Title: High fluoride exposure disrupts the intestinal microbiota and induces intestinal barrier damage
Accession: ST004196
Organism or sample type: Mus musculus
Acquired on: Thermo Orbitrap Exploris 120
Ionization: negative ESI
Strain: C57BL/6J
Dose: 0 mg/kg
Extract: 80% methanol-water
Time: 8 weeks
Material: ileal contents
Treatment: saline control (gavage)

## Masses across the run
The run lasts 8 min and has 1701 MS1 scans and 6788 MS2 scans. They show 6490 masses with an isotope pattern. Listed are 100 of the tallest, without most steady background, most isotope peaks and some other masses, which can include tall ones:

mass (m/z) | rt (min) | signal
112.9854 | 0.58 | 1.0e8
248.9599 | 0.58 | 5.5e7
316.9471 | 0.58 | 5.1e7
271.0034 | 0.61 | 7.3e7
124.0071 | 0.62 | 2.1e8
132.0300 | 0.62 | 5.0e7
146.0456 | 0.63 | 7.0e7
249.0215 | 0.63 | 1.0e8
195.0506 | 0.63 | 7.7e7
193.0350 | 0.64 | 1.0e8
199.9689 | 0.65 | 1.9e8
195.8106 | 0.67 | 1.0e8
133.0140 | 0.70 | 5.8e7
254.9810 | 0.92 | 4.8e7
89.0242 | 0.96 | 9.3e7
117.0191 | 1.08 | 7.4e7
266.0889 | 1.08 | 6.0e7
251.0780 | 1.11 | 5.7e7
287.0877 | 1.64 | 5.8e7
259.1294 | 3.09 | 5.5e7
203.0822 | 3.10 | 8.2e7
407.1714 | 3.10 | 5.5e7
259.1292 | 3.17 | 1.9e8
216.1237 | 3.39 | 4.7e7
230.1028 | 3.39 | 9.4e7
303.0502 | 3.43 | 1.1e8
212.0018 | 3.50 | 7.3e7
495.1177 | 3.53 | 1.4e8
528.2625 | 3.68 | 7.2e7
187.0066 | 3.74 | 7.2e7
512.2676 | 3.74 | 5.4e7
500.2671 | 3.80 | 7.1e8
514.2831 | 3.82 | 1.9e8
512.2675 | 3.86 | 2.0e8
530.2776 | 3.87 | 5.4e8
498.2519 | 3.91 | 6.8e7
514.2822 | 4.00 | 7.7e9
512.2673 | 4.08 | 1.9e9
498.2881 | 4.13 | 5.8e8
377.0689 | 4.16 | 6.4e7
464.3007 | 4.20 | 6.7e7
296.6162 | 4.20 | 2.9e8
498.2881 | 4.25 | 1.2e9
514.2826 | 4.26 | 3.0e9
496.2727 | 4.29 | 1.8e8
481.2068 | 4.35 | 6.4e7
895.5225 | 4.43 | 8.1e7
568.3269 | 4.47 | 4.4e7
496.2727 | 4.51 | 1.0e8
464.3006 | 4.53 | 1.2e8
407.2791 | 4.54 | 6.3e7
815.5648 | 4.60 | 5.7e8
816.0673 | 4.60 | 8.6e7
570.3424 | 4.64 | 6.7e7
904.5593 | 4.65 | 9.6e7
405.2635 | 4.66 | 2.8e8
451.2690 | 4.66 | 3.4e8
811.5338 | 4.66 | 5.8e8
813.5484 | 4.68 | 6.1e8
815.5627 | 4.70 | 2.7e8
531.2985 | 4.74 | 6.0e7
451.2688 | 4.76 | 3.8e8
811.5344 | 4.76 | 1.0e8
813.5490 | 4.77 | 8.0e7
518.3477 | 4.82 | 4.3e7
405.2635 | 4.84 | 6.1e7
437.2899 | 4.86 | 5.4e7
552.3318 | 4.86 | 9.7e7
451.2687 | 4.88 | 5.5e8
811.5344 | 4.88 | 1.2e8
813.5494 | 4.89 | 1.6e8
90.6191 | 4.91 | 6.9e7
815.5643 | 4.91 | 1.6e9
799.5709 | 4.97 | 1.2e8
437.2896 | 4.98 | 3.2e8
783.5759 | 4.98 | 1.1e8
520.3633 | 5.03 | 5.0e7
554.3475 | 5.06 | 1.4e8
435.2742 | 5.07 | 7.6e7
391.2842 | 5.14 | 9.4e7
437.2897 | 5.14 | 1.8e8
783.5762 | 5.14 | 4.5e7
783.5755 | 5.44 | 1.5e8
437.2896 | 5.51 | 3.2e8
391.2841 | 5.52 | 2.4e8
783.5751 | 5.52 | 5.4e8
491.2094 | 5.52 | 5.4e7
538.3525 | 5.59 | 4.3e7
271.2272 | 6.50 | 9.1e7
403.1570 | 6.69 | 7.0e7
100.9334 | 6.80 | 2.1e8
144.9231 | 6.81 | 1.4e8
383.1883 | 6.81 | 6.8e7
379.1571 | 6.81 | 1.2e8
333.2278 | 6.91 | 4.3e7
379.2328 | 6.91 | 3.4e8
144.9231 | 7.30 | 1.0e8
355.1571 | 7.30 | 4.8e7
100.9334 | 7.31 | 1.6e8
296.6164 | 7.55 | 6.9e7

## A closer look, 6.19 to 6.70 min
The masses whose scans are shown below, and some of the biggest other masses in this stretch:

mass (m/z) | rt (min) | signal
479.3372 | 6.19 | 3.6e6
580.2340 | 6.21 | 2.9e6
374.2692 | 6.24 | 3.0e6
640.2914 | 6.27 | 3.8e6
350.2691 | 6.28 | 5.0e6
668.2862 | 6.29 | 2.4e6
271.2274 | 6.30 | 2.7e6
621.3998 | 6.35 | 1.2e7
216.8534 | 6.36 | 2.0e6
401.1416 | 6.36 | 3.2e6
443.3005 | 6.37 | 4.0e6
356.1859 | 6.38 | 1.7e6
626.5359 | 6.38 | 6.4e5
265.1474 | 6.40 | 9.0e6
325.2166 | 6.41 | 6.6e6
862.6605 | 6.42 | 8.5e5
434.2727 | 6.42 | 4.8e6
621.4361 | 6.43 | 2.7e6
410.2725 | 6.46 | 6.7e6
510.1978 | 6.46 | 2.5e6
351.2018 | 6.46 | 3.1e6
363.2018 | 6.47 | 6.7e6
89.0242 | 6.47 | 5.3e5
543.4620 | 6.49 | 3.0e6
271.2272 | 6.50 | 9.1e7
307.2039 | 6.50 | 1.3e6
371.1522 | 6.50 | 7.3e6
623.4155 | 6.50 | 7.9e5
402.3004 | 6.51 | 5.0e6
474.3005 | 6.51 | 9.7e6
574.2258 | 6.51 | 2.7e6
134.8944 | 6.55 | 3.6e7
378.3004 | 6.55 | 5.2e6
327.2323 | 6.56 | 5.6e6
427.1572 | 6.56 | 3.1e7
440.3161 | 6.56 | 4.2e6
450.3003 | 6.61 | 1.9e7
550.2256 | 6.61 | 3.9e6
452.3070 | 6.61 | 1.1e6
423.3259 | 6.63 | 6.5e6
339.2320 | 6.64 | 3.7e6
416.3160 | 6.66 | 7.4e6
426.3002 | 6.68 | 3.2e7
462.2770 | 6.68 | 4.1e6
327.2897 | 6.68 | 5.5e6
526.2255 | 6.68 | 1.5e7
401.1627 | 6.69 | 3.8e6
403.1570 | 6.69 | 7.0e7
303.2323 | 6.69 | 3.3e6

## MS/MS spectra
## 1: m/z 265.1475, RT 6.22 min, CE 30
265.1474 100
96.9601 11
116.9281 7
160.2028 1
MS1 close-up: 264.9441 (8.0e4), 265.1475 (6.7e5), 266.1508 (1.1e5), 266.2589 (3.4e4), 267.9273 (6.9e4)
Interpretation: Tentative composition C12H25O4S-.
Fragment ions:
96.9601: HO4S- (loss of C12H24)
265.1474: C12H25O4S- (precursor)

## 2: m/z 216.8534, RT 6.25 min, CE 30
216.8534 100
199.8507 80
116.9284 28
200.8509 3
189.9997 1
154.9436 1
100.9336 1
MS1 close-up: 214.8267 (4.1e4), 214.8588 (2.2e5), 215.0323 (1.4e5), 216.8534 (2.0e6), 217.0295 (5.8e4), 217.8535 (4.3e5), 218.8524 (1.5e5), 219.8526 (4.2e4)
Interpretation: Reads as inorganic or metal-containing ion.

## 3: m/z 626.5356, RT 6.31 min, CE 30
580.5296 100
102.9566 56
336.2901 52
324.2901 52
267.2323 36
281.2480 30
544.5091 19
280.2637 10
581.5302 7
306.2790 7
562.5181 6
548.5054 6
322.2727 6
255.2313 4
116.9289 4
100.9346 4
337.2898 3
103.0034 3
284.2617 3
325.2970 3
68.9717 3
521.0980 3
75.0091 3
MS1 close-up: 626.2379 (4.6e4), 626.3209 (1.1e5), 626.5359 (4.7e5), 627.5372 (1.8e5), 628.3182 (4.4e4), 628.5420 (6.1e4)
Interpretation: The ion is C37H72NO6-. Likely class: Sphingolipids.
Fragment ions:
267.2323: C17H31O2-
280.2637: C18H34NO-
281.2480: C18H33O2-
306.2790: C20H36NO-
324.2901: C20H38NO2-
336.2901: C21H38NO2-
544.5091: C36H66NO2-
562.5181: C36H68NO3- (loss of CH2O2 + H2O)
580.5296: C36H70NO4- (loss of CH2O2)

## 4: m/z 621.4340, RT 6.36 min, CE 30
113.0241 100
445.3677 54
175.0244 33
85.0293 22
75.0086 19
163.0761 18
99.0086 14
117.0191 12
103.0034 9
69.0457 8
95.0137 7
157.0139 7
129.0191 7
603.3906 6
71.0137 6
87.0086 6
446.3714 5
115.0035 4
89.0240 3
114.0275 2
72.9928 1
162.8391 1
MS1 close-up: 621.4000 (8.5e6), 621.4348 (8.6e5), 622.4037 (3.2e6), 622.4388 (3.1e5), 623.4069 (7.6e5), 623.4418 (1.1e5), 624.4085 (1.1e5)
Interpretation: Tentative composition C36H61O8-. The spectrum may be mixed.
Fragment ions:
71.0137: C3H3O2-
75.0086: C2H3O3-
85.0293: C4H5O2-
87.0086: C3H3O3-
95.0137: C5H3O2-
99.0086: C4H3O3-
103.0034: C3H3O4-
113.0241: C5H5O3-
117.0191: C4H5O4-
129.0191: C5H5O4-
157.0139: C6H5O5-
163.0761: C10H11O2-
175.0244: C6H7O6-
445.3677: C29H49O3- (loss of C7H12O5)

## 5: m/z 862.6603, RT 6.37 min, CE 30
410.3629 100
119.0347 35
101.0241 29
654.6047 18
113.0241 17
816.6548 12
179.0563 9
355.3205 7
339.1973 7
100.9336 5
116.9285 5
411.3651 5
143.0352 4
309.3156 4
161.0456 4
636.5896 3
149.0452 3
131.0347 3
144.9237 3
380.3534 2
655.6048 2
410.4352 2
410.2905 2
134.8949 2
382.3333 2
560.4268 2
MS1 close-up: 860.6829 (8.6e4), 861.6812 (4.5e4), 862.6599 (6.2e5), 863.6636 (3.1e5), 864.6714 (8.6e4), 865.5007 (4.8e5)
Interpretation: The ion is C47H92NO12-.
Fragment ions:
101.0241: C4H5O3-
113.0241: C5H5O3-
119.0347: C4H7O4-
143.0352: C6H7O4-
179.0563: C6H11O6-
309.3156: C21H41O-
355.3205: C22H43O3-
410.3629: C25H48NO3-
654.6047: C40H80NO5-
816.6548: C46H90NO10- (loss of CH2O2)

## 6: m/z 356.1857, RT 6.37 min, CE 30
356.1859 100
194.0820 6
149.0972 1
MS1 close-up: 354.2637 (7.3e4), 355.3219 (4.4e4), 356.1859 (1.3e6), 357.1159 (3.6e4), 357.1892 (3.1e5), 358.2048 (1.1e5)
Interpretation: Ion C21H26NO4-, likely [M-H]- of C21H27NO4; structure open. Likely class: Benzene and substituted derivatives.
Fragment ions:
149.0972: C10H13O-
194.0820: C10H12NO3- (loss of C11H14O)
356.1859: C21H26NO4- (precursor)

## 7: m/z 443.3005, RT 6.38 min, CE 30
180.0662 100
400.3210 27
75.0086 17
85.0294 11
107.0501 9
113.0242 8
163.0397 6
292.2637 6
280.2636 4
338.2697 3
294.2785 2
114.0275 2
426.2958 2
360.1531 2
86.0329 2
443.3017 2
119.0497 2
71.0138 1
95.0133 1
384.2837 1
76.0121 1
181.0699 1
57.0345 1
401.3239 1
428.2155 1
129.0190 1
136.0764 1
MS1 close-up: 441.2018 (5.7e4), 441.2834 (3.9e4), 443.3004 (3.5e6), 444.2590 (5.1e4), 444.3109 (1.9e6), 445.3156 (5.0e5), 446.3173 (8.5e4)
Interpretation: The ion is C24H43O7-. A better scan would help confirm this. Much of the strong signal is not assigned to this ion.

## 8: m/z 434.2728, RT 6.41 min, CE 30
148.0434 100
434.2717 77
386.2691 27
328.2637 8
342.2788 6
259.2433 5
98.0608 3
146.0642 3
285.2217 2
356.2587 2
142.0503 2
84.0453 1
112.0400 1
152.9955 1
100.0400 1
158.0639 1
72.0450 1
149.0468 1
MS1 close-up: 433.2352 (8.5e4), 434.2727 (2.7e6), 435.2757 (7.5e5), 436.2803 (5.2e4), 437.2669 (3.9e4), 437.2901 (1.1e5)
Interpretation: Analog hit: Met-CDCA | CSCCC(NC(=O)CCC(C)C1CCC2C3C(O)CC4CC(O)CCC4(C)C3CCC12C)C(=O)O | [M-H]- | delta -88.0524 | -C4H8O2. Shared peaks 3, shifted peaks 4. Formula C25H41NO3S, [M-H]-. The scaffold is a hypothesis.
Fragment ions:
100.0400: C4H6NO2-
148.0434: C5H10NO2S-
158.0639: C7H12NOS-
285.2217: C20H29O- (loss of C5H11NO2S)
328.2637: C22H34NO- (loss of C3H6O2S)
342.2788: C23H36NO- (loss of C2H4O2S)
356.2587: C23H34NO2- (loss of C2H6OS)
386.2691: C24H36NO3- (loss of CH4S)
434.2717: C25H40NO3S- (precursor)

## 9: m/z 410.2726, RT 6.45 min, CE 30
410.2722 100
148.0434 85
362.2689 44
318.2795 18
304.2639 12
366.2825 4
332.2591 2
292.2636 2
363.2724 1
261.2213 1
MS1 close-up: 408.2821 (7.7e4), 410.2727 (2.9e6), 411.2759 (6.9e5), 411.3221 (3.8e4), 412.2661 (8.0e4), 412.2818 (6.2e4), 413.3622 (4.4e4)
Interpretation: The ion is C23H40NO3S-. Likely class: Carboxylic acids and derivatives.
Fragment ions:
148.0434: C5H10NO2S-
304.2639: C20H34NO- (loss of C3H6O2S)
318.2795: C21H36NO- (loss of C2H4O2S)
362.2689: C22H36NO3- (loss of CH4S)
366.2825: C22H40NOS- (loss of CO2)
410.2722: C23H40NO3S- (precursor)

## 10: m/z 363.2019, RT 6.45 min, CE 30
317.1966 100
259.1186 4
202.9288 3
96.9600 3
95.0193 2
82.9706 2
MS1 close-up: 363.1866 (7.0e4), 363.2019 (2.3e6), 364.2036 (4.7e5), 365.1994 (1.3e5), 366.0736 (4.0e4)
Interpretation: Level 4: C17H31O8-.
Fragment ions:
259.1186: C12H19O6- (loss of C5H12O2)
317.1966: C16H29O6- (loss of CH2O2)

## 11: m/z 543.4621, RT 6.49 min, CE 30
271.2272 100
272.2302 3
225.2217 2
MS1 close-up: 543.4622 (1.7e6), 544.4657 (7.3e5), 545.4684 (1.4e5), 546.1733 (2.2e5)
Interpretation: The ion is C32H63O6-. Likely class: Fatty Acyls.
Fragment ions:
271.2272: C16H31O3-

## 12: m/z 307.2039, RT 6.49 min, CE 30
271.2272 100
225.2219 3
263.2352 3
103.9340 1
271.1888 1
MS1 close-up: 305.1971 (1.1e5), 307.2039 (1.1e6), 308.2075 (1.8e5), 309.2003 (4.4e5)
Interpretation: The ion is C16H32ClO3-.
Fragment ions:
271.2272: C16H31O3- (loss of HCl)

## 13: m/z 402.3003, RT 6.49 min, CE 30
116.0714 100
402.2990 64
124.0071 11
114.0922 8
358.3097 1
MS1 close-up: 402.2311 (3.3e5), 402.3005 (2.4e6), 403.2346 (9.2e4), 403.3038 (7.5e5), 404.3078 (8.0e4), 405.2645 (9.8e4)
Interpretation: Ion C25H40NO3-, likely [M-H]- of C25H41NO3; structure open.
Fragment ions:
114.0922: C6H12NO-
116.0714: C5H10NO2-
402.2990: C25H40NO3- (precursor)

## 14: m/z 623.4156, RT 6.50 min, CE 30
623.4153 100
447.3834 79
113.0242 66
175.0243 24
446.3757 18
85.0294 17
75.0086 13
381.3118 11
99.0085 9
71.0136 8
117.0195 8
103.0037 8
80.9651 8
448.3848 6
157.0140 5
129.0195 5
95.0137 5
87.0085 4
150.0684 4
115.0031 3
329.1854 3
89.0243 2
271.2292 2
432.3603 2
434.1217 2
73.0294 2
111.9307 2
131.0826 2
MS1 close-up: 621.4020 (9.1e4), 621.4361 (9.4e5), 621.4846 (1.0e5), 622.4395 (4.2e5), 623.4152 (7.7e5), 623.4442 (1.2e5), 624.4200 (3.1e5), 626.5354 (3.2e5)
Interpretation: The ion is C35H59O9-. Likely class: Prenol lipids.
Fragment ions:
71.0136: C3H3O2-
75.0086: C2H3O3-
85.0294: C4H5O2-
87.0085: C3H3O3-
95.0137: C5H3O2-
99.0085: C4H3O3-
103.0037: C3H3O4-
113.0242: C5H5O3-
117.0195: C4H5O4-
129.0195: C5H5O4-
157.0140: C6H5O5-
175.0243: C6H7O6-
446.3757: C29H50O3-•
447.3834: C29H51O3- (loss of C6H8O6)
623.4153: C35H59O9- (precursor)

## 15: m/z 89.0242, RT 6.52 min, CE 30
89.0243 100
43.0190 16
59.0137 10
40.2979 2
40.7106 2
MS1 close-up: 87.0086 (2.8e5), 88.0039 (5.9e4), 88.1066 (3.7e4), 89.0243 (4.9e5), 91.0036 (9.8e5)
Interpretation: The ion is C3H5O3-. Possibly formed in the source.
Fragment ions:
43.0190: C2H3O- (loss of CH2O2)
59.0137: C2H3O2- (loss of CH2O)
89.0243: C3H5O3- (precursor)

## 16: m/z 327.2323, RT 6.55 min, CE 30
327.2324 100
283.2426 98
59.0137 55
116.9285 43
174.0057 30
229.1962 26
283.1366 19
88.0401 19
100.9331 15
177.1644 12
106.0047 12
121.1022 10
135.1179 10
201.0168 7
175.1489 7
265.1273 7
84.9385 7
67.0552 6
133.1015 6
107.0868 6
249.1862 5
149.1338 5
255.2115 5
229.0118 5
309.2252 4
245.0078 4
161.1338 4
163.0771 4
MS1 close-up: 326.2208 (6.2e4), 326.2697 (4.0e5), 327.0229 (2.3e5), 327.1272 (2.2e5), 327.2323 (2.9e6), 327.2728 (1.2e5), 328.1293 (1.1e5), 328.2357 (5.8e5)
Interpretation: The ion is C22H31O2-. Possibly formed in the source.
Fragment ions:
59.0137: C2H3O2-
67.0552: C5H7-
107.0868: C8H11-
121.1022: C9H13-
133.1015: C10H13- (loss of C12H18O2)
135.1179: C10H15- (loss of C12H16O2)
149.1338: C11H17- (loss of C11H14O2)
175.1489: C13H19- (loss of C9H12O2)
177.1644: C13H21- (loss of C9H10O2)
229.1962: C17H25- (loss of C5H6O2)
249.1862: C16H25O2- (loss of C6H6)
255.2115: C19H27- (loss of C3H4O2)
283.2426: C21H31- (loss of CO2)
327.2324: C22H31O2- (precursor)

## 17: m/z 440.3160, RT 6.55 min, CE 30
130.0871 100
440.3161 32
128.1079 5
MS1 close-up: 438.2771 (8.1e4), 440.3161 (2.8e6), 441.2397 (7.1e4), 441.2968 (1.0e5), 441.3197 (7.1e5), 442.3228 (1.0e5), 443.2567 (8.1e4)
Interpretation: Ion C28H42NO3-, likely [M-H]- of C28H43NO3; structure open.
Fragment ions:
128.1079: C7H14NO-
130.0871: C6H12NO2-
440.3161: C28H42NO3- (precursor)

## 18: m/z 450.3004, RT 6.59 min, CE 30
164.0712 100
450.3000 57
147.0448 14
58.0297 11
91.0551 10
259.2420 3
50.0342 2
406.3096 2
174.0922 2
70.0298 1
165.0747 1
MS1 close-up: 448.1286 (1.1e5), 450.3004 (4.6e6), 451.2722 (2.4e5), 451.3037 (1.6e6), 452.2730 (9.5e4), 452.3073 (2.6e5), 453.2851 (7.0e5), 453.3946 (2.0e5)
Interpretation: The ion is C29H40NO3-. Likely class: Carboxylic acids and derivatives.
Fragment ions:
58.0297: C2H4NO-
91.0551: C7H7-
147.0448: C9H7O2-
164.0712: C9H10NO2-
450.3000: C29H40NO3- (precursor)

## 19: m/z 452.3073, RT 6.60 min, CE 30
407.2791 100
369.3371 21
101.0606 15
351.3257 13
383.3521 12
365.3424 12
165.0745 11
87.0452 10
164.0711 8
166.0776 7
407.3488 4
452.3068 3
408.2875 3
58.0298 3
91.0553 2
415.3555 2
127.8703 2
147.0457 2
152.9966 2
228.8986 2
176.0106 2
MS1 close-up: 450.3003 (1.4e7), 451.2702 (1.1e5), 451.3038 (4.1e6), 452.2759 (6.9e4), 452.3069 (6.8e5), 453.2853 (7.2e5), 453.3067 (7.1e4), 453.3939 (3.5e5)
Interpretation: Unassigned.

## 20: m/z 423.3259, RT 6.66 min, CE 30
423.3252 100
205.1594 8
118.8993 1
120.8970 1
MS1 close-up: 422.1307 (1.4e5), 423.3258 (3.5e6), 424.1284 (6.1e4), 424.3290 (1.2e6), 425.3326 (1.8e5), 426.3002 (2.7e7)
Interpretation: Ion C29H43O2-, likely [M-H]- of C29H44O2; structure open. Likely class: Benzene and substituted derivatives.
Fragment ions:
205.1594: C14H21O-
423.3252: C29H43O2- (precursor)
Possible structures for C29H44O2 [M-H]- (probability):
CC(C)(C)c1cc(Cc2cc(C(C)(C)C)cc(C(C)(C)C)c2O)c(O)c(C(C)(C)C)c1, p=25%
CC(C)(C)CC(C)(C)c1ccc(O)c(Cc2cc(C(C)(C)CC(C)(C)C)ccc2O)c1, p=7%
Antioxidant 702, CC(C)(C)c1cc(Cc2cc(C(C)(C)C)c(O)c(C(C)(C)C)c2)cc(C(C)(C)C)c1O, p=6%
CC(C)(C)c1cc(O)c(Cc2c(O)cc(C(C)(C)C)cc2C(C)(C)C)c(C(C)(C)C)c1, p=6%
something else, p=56%

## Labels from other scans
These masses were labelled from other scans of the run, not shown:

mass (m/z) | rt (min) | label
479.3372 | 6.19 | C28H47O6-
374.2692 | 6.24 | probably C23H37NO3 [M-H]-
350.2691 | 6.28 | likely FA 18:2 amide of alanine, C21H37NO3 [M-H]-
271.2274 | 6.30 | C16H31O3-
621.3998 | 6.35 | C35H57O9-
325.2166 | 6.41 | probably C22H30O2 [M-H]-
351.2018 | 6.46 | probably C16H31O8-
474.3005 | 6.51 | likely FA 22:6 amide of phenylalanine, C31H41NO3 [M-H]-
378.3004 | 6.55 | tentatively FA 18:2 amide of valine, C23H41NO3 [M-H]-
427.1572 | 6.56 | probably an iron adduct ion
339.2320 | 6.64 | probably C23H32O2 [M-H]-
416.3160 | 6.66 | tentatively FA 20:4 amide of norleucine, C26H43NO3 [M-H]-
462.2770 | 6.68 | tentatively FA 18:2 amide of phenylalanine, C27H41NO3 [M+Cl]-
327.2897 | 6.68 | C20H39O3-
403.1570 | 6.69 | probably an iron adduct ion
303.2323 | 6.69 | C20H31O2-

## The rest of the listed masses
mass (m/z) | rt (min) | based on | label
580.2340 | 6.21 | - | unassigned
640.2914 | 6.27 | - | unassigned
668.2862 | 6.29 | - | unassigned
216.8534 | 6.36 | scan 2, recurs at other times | probably an inorganic or metal-containing ion (perhaps background, or a peak's tail)
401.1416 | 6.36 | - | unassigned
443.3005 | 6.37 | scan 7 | probably C24H43O7- (the spectrum may be mixed)
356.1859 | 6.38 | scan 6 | probably C21H27NO4 [M-H]-
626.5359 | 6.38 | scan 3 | C37H72NO6-
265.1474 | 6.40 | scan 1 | tentatively C12H25O4S-
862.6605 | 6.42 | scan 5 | C47H92NO12-
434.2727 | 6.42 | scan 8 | probably C25H41NO3S [M-H]-
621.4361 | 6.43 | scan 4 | tentatively C36H61O8- (the spectrum may be mixed)
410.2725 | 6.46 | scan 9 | C23H40NO3S-
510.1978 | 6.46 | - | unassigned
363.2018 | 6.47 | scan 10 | C17H31O8-
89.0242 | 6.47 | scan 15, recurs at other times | C3H5O3- (perhaps background, or a peak's tail)
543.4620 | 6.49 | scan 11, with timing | probably [2M-H]- of the molecule that gives 307.2039 (C16H32O3)
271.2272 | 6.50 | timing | probably [M-H]- of the molecule that gives 307.2039 (C16H32O3)
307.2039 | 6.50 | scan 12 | C16H32ClO3-, which with 271.2272 and 543.4620 fits [M+Cl]- of C16H32O3
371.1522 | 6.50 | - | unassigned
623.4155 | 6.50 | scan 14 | C35H59O9-
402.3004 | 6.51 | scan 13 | probably C25H41NO3 [M-H]-
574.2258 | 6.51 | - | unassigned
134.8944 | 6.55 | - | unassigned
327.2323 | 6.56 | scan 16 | C22H31O2-
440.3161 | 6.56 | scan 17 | probably C28H43NO3 [M-H]-
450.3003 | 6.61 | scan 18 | C29H40NO3-
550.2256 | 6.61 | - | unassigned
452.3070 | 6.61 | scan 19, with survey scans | probably an isotope peak of 450.3003
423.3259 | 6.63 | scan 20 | probably C29H44O2 [M-H]-
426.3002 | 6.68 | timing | probably [M-H]- of the molecule that gives 462.2770 (tentatively FA 18:2 amide of phenylalanine)
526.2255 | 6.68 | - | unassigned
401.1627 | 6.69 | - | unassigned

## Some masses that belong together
- At 6.50 min, 3 masses probably come from one molecule, C16H32O3: 307.2039 [M+Cl]-, 271.2272 [M-H]- and 543.4620 [2M-H]-.
- At 6.68 min, 2 masses probably come from one molecule, tentatively FA 18:2 amide of phenylalanine (C27H41NO3): 462.2770 [M+Cl]- and 426.3002 [M-H]-.